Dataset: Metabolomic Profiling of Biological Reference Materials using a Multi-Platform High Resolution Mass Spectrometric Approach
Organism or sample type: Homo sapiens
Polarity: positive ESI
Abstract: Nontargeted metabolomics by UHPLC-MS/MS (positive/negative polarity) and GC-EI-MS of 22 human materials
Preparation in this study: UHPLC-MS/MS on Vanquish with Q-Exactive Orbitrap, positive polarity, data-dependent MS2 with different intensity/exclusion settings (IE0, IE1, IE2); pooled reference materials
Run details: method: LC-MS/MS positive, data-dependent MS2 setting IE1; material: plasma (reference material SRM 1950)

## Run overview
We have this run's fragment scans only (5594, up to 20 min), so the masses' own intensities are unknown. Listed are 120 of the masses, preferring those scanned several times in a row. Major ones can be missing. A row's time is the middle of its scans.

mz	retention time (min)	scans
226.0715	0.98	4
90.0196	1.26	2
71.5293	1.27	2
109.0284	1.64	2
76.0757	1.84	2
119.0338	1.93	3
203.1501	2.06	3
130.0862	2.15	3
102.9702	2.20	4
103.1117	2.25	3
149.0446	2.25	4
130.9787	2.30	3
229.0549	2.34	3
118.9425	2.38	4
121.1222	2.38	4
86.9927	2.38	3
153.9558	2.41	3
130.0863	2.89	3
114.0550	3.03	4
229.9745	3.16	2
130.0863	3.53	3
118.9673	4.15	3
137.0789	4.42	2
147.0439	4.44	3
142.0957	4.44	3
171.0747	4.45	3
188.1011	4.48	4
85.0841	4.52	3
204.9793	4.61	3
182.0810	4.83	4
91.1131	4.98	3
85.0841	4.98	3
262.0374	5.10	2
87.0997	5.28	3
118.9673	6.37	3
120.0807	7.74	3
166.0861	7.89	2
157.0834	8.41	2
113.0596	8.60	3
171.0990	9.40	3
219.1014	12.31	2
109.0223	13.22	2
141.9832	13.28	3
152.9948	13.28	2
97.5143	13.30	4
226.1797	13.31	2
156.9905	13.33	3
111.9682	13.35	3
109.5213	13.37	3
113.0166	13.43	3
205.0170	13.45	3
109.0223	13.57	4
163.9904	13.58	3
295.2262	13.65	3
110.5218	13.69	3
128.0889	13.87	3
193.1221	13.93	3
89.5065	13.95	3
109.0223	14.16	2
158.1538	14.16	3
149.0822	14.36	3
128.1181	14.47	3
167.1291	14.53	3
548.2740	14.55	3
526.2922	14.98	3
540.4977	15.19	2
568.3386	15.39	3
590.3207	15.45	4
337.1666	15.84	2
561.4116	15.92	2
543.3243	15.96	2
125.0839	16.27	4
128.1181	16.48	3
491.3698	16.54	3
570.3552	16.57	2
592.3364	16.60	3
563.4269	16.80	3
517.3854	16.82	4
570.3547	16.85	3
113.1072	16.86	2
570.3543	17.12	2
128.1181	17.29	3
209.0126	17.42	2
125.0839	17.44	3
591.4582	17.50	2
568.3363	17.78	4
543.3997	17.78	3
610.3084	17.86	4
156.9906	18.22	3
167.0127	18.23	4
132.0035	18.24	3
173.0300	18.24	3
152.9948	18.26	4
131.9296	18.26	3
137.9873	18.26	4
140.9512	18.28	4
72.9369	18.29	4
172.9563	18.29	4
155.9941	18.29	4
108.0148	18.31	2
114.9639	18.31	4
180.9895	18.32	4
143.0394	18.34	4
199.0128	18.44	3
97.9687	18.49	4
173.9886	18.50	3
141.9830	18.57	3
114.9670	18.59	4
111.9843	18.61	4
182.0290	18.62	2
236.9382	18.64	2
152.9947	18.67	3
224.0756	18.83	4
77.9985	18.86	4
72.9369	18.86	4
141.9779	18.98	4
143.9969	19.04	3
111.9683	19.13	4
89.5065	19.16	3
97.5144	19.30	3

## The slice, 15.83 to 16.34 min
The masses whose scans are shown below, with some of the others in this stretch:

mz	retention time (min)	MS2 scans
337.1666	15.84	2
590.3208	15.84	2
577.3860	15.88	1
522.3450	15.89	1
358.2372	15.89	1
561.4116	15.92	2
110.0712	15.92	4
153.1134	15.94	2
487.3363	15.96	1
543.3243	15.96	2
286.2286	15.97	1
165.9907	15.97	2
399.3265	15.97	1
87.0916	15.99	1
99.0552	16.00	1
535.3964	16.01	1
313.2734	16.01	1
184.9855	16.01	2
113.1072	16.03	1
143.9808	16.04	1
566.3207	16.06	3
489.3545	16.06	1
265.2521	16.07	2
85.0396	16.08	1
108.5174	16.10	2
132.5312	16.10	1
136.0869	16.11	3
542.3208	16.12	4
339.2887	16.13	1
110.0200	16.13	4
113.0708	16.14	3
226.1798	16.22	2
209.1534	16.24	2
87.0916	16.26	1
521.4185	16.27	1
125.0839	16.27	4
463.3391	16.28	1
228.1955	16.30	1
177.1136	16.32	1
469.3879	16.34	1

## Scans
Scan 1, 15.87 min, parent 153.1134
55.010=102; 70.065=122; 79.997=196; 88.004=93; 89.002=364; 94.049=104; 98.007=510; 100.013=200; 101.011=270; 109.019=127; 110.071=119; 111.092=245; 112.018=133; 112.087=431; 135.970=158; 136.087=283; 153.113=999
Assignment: Ion formula probably C7H13N4+.

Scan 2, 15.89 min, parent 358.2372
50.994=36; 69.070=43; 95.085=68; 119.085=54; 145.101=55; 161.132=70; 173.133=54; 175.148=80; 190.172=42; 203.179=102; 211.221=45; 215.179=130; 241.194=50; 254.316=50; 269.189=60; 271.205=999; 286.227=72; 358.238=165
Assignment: Ion formula probably C22H32NO3+.
Annotated peaks:
- 69.070 C5H9+
- 95.085 C7H11+
- 119.085 C9H11+
- 145.101 C11H13+
- 161.132 C12H17+ (loss of C10H15NO3)
- 173.133 C13H17+ (loss of C9H15NO3)
- 175.148 C13H19+ (loss of C9H13NO3)
- 203.179 C15H23+ (loss of C7H9NO3)
- 215.179 C16H23+ (loss of C6H9NO3)
- 241.194 C18H25+ (loss of C4H7NO3)
- 269.189 C19H25O+ (loss of C3H7NO2)
- 271.205 C19H27O+ (loss of C3H5NO2)
- 358.238 precursor

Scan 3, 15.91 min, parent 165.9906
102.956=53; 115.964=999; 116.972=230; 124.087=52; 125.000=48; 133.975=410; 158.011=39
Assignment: Reads as inorganic or metal-containing ion.

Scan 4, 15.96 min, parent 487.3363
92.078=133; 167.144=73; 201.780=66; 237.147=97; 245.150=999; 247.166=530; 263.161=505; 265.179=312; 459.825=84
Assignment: Ion formula probably C28H48NaO5+.
Annotated peaks:
- 167.144 C11H19O+
- 237.147 C12H22NaO3+
- 245.150 C14H22NaO2+
- 247.166 C14H24NaO2+
- 263.161 C14H24NaO3+

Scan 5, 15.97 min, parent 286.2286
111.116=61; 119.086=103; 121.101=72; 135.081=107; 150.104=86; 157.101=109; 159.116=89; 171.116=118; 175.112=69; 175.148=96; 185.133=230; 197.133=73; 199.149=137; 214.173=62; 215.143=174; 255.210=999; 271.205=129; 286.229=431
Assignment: Fragments with one fitting formula: 171.116 C13H15+, 157.101 C12H13+, 121.101 C9H13+, 119.086 C9H11+, 111.116 C8H15+. No confident formula. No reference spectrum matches.

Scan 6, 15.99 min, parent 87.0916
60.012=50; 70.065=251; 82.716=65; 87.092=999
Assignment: Ion C4H11N2+, likely [M+H]+ of C4H10N2; structure open.
Annotated peaks:
- 70.065 C4H8N+ (loss of NH3)
- 87.092 precursor

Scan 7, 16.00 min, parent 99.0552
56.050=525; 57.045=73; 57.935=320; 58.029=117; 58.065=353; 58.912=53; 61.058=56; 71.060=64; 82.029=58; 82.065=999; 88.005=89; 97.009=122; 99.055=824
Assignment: Ion C4H7N2O+, likely [M+H]+ of C4H6N2O; structure open.

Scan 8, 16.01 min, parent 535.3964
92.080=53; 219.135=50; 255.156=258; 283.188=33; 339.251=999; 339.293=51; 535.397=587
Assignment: Tentative formulas, best first: C30H56NaO6+, score 0.15. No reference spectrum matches.

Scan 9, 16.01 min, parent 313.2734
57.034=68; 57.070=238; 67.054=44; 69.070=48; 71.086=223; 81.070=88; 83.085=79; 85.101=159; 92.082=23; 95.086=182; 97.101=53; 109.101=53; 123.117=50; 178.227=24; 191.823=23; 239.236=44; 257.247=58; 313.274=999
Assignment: Ion formula C19H37O3+; adduct and structure open.
Annotated peaks:
- 57.034 C3H5O+
- 57.070 C4H9+
- 67.054 C5H7+
- 69.070 C5H9+
- 71.086 C5H11+
- 81.070 C6H9+
- 83.085 C6H11+
- 85.101 C6H13+
- 95.086 C7H11+
- 97.101 C7H13+
- 109.101 C8H13+
- 123.117 C9H15+ (loss of C10H22O3)
- 239.236 C16H31O+ (loss of C3H6O2)
- 257.247 C16H33O2+ (loss of C3H4O)
- 313.274 precursor

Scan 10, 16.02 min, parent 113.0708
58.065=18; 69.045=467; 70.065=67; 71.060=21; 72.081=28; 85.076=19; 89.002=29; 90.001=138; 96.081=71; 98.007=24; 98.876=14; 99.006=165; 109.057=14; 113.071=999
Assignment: Ion C5H9N2O+, likely [M+H]+ of C5H8N2O; structure open.
Annotated peaks:
- 69.045 C3H5N2+ (loss of C2H4O)
- 70.065 C4H8N+ (loss of HNCO)
- 71.060 C3H7N2+ (loss of C2H2O)
- 85.076 C4H9N2+ (loss of CO)
- 113.071 precursor
Chance of each structure for C5H8N2O [M+H]+:
- OCCn1ccnc1, p=45%
- other, p=55%

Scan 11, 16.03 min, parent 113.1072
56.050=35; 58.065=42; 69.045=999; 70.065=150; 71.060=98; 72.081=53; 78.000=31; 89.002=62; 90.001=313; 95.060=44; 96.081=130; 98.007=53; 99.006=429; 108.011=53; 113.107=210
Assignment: Ion C6H13N2+, likely [M+H]+ of C6H12N2; structure open.
Annotated peaks:
- 58.065 C3H8N+ (loss of C3H5N)
- 69.045 C3H5N2+ (loss of C3H8)
- 70.065 C4H8N+ (loss of C2H5N)
- 71.060 C3H7N2+ (loss of C3H6)
- 72.081 C4H10N+ (loss of C2H3N)
- 96.081 C6H10N+ (loss of NH3)
- 113.107 precursor

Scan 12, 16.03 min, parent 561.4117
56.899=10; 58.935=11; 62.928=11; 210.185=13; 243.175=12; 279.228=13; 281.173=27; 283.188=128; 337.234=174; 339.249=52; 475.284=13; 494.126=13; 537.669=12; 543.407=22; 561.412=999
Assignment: Tentative formulas, best first: C32H58NaO6+, score 0.19. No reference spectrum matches.

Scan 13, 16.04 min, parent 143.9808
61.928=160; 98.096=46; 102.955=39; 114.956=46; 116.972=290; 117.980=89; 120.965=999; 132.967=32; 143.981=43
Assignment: Reads as inorganic or metal-containing ion.

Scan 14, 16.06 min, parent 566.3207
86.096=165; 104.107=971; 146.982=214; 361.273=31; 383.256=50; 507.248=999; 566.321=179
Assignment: Likely the lipid LPC 20:4 (C28H50NO7P, [M+Na]+).
Annotated peaks:
- 86.096 C5H12N+
- 104.107 C5H14NO+
- 146.982 C2H5NaO4P+
- 507.248 C25H41NaO7P+ (loss of C3H9N)
- 566.321 precursor

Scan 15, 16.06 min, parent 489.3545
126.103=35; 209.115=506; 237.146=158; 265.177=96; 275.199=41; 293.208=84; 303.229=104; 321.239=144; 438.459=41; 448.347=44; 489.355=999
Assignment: Fragments with one fitting formula: 126.103 C6H12N3+. Tentative formulas, best first: C28H50NaO5+, score 0.16. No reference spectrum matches.

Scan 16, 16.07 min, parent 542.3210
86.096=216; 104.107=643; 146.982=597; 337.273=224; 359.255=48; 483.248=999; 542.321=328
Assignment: Ion C26H50NNaO7P+, likely [M+Na]+ of C26H50NO7P; structure open.
Annotated peaks:
- 86.096 C5H12N+
- 104.107 C5H14NO+
- 146.982 C2H5NaO4P+
- 337.273 C21H37O3+
- 359.255 C21H36NaO3+ (loss of C5H14NO4P)
- 483.248 C23H41NaO7P+ (loss of C3H9N)
- 542.321 precursor

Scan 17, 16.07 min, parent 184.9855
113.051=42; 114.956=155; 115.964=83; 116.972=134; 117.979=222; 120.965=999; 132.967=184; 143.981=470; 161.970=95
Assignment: Reads as inorganic or metal-containing ion.

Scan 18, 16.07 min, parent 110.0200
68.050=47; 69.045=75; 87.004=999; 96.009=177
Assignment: Reads as inorganic or metal-containing ion. A better scan would help confirm this.

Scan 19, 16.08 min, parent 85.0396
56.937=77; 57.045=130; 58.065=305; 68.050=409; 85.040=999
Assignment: Ion formula probably C3H5N2O+. A better scan would help confirm this.

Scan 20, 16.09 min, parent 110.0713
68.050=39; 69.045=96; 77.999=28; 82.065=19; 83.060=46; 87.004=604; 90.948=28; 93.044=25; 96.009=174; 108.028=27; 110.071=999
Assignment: Ion C5H8N3+, likely [M+H]+ of C5H7N3; structure open.

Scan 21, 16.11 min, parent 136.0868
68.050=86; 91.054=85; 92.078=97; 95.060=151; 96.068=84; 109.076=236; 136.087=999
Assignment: Ion formula C7H10N3+; adduct and structure open. A better scan would help confirm this.
Annotated peaks:
- 68.050 C4H6N+ (loss of C3H4N2)
- 95.060 C5H7N2+ (loss of C2H3N)
- 109.076 C6H9N2+ (loss of HCN)
- 136.087 precursor

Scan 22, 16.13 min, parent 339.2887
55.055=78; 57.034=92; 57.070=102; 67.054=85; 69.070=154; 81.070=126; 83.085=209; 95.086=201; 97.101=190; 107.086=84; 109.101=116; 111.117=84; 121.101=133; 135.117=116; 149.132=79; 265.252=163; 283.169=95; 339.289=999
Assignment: Ion C21H39O3+, likely [M+H-H2O]+ of C21H40O4; structure open.
Annotated peaks:
- 55.055 C4H7+
- 57.034 C3H5O+
- 57.070 C4H9+
- 67.054 C5H7+
- 69.070 C5H9+
- 81.070 C6H9+
- 83.085 C6H11+
- 95.086 C7H11+
- 97.101 C7H13+
- 107.086 C8H11+
- 109.101 C8H13+
- 111.117 C8H15+
- 121.101 C9H13+
- 135.117 C10H15+
- 149.132 C11H17+ (loss of C10H22O3)
- 265.252 C18H33O+ (loss of C3H6O2)
- 339.289 precursor

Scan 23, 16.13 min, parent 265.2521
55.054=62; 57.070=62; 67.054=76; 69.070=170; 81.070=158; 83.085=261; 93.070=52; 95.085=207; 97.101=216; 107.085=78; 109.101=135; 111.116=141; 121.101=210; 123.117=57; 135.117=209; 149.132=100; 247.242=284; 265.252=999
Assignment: Ion formula C18H33O+; adduct and structure open.
Annotated peaks:
- 55.054 C4H7+
- 57.070 C4H9+
- 67.054 C5H7+ (loss of C13H26O)
- 69.070 C5H9+ (loss of C13H24O)
- 81.070 C6H9+ (loss of C12H24O)
- 83.085 C6H11+ (loss of C12H22O)
- 93.070 C7H9+ (loss of C11H24O)
- 95.085 C7H11+ (loss of C11H22O)
- 97.101 C7H13+ (loss of C11H20O)
- 107.085 C8H11+ (loss of C10H22O)
- 109.101 C8H13+ (loss of C10H20O)
- 111.116 C8H15+ (loss of C10H18O)
- 121.101 C9H13+ (loss of C9H20O)
- 123.117 C9H15+ (loss of C9H18O)
- 135.117 C10H15+ (loss of C8H18O)
- 149.132 C11H17+ (loss of C7H16O)
- 247.242 C18H31+ (loss of H2O)
- 265.252 precursor

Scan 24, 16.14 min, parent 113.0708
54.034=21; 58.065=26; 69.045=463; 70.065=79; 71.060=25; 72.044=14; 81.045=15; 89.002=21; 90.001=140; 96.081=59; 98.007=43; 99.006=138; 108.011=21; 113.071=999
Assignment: Ion C5H9N2O+, likely [M+H]+ of C5H8N2O; structure open.
Annotated peaks:
- 54.034 C3H4N+ (loss of C2H5NO)
- 58.065 C3H8N+ (loss of C2HNO)
- 69.045 C3H5N2+ (loss of C2H4O)
- 70.065 C4H8N+ (loss of HNCO)
- 71.060 C3H7N2+ (loss of C2H2O)
- 113.071 precursor
Chance of each structure for C5H8N2O [M+H]+:
- OCCn1ccnc1, p=45%
- other, p=55%

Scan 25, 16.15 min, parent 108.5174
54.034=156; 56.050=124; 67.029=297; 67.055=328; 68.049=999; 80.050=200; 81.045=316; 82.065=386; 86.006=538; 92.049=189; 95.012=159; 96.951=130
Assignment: No confident formula. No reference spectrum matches.

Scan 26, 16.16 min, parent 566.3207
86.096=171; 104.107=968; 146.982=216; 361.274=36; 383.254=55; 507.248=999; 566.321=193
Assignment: Likely the lipid LPC 20:4 (C28H50NO7P, [M+Na]+).
Annotated peaks:
- 86.096 C5H12N+
- 104.107 C5H14NO+
- 146.982 C2H5NaO4P+
- 507.248 C25H41NaO7P+ (loss of C3H9N)
- 566.321 precursor

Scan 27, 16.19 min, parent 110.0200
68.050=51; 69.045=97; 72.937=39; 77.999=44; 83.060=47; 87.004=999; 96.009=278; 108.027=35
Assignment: Reads as inorganic or metal-containing ion. A better scan would help confirm this.

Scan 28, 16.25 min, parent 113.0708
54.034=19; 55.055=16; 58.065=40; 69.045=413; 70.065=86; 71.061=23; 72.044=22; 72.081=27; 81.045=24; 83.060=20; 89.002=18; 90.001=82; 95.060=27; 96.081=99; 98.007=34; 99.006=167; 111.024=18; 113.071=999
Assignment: Ion C5H9N2O+, likely [M+H]+ of C5H8N2O; structure open.
Annotated peaks:
- 54.034 C3H4N+ (loss of C2H5NO)
- 58.065 C3H8N+ (loss of C2HNO)
- 69.045 C3H5N2+ (loss of C2H4O)
- 70.065 C4H8N+ (loss of HNCO)
- 71.061 C3H7N2+ (loss of C2H2O)
- 72.044 C3H6NO+ (loss of C2H3N)
- 81.045 C4H5N2+ (loss of CH4O)
- 83.060 C4H7N2+ (loss of CH2O)
- 95.060 C5H7N2+ (loss of H2O)
- 113.071 precursor
Chance of each structure for C5H8N2O [M+H]+:
- OCCn1ccnc1, p=45%
- other, p=55%

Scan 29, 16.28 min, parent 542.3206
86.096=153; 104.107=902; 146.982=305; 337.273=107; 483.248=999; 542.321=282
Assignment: Ion C26H50NNaO7P+, likely [M+Na]+ of C26H50NO7P; structure open.
Annotated peaks:
- 86.096 C5H12N+
- 104.107 C5H14NO+
- 146.982 C2H5NaO4P+
- 337.273 C21H37O3+
- 483.248 C23H41NaO7P+ (loss of C3H9N)
- 542.321 precursor

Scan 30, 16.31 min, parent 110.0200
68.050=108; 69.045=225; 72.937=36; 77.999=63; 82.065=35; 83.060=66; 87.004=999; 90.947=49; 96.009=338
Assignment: Reads as inorganic or metal-containing ion. A better scan would help confirm this.

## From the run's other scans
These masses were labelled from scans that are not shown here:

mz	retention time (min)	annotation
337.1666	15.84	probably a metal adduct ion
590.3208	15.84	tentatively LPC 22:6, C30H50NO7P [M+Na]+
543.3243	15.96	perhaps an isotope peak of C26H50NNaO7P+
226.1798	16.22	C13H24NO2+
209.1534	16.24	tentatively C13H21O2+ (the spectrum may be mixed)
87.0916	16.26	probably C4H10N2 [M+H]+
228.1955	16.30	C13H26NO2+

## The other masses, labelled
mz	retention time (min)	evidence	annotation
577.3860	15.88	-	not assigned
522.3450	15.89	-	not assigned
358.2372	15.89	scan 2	tentatively C22H32NO3+
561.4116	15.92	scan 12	not assigned
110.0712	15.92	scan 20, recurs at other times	probably C5H7N3 [M+H]+ (perhaps background, or a peak's tail)
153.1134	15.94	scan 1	tentatively C7H13N4+
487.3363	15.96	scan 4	tentatively C28H48NaO5+
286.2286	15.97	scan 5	not assigned
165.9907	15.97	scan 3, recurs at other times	probably an inorganic or metal-containing ion (perhaps background, or a peak's tail)
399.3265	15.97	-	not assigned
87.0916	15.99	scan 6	probably C4H10N2 [M+H]+
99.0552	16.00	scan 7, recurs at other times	probably C4H6N2O [M+H]+ (perhaps background, or a peak's tail)
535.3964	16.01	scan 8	not assigned
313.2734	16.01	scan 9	C19H37O3+
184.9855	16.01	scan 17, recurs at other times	probably an inorganic or metal-containing ion (perhaps background, or a peak's tail)
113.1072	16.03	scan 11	probably C6H12N2 [M+H]+
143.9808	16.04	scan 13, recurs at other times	probably an inorganic or metal-containing ion (perhaps background, or a peak's tail)
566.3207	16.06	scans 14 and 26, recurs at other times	likely LPC 20:4, C28H50NO7P [M+Na]+ (perhaps background, or a peak's tail)
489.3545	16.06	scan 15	not assigned
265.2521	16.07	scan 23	C18H33O+
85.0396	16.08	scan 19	tentatively C3H5N2O+
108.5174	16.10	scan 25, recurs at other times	not assigned (perhaps background, or a peak's tail)
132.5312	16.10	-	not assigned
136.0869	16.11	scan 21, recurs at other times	probably C7H10N3+ (perhaps background, or a peak's tail)
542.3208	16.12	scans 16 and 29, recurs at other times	probably C26H50NO7P [M+Na]+ (perhaps background, or a peak's tail)
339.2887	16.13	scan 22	probably C21H40O4 [M+H-H2O]+
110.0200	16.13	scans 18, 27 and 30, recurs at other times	probably an inorganic or metal-containing ion (perhaps background, or a peak's tail)
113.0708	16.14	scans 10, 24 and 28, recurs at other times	probably C5H8N2O [M+H]+ (perhaps background, or a peak's tail)
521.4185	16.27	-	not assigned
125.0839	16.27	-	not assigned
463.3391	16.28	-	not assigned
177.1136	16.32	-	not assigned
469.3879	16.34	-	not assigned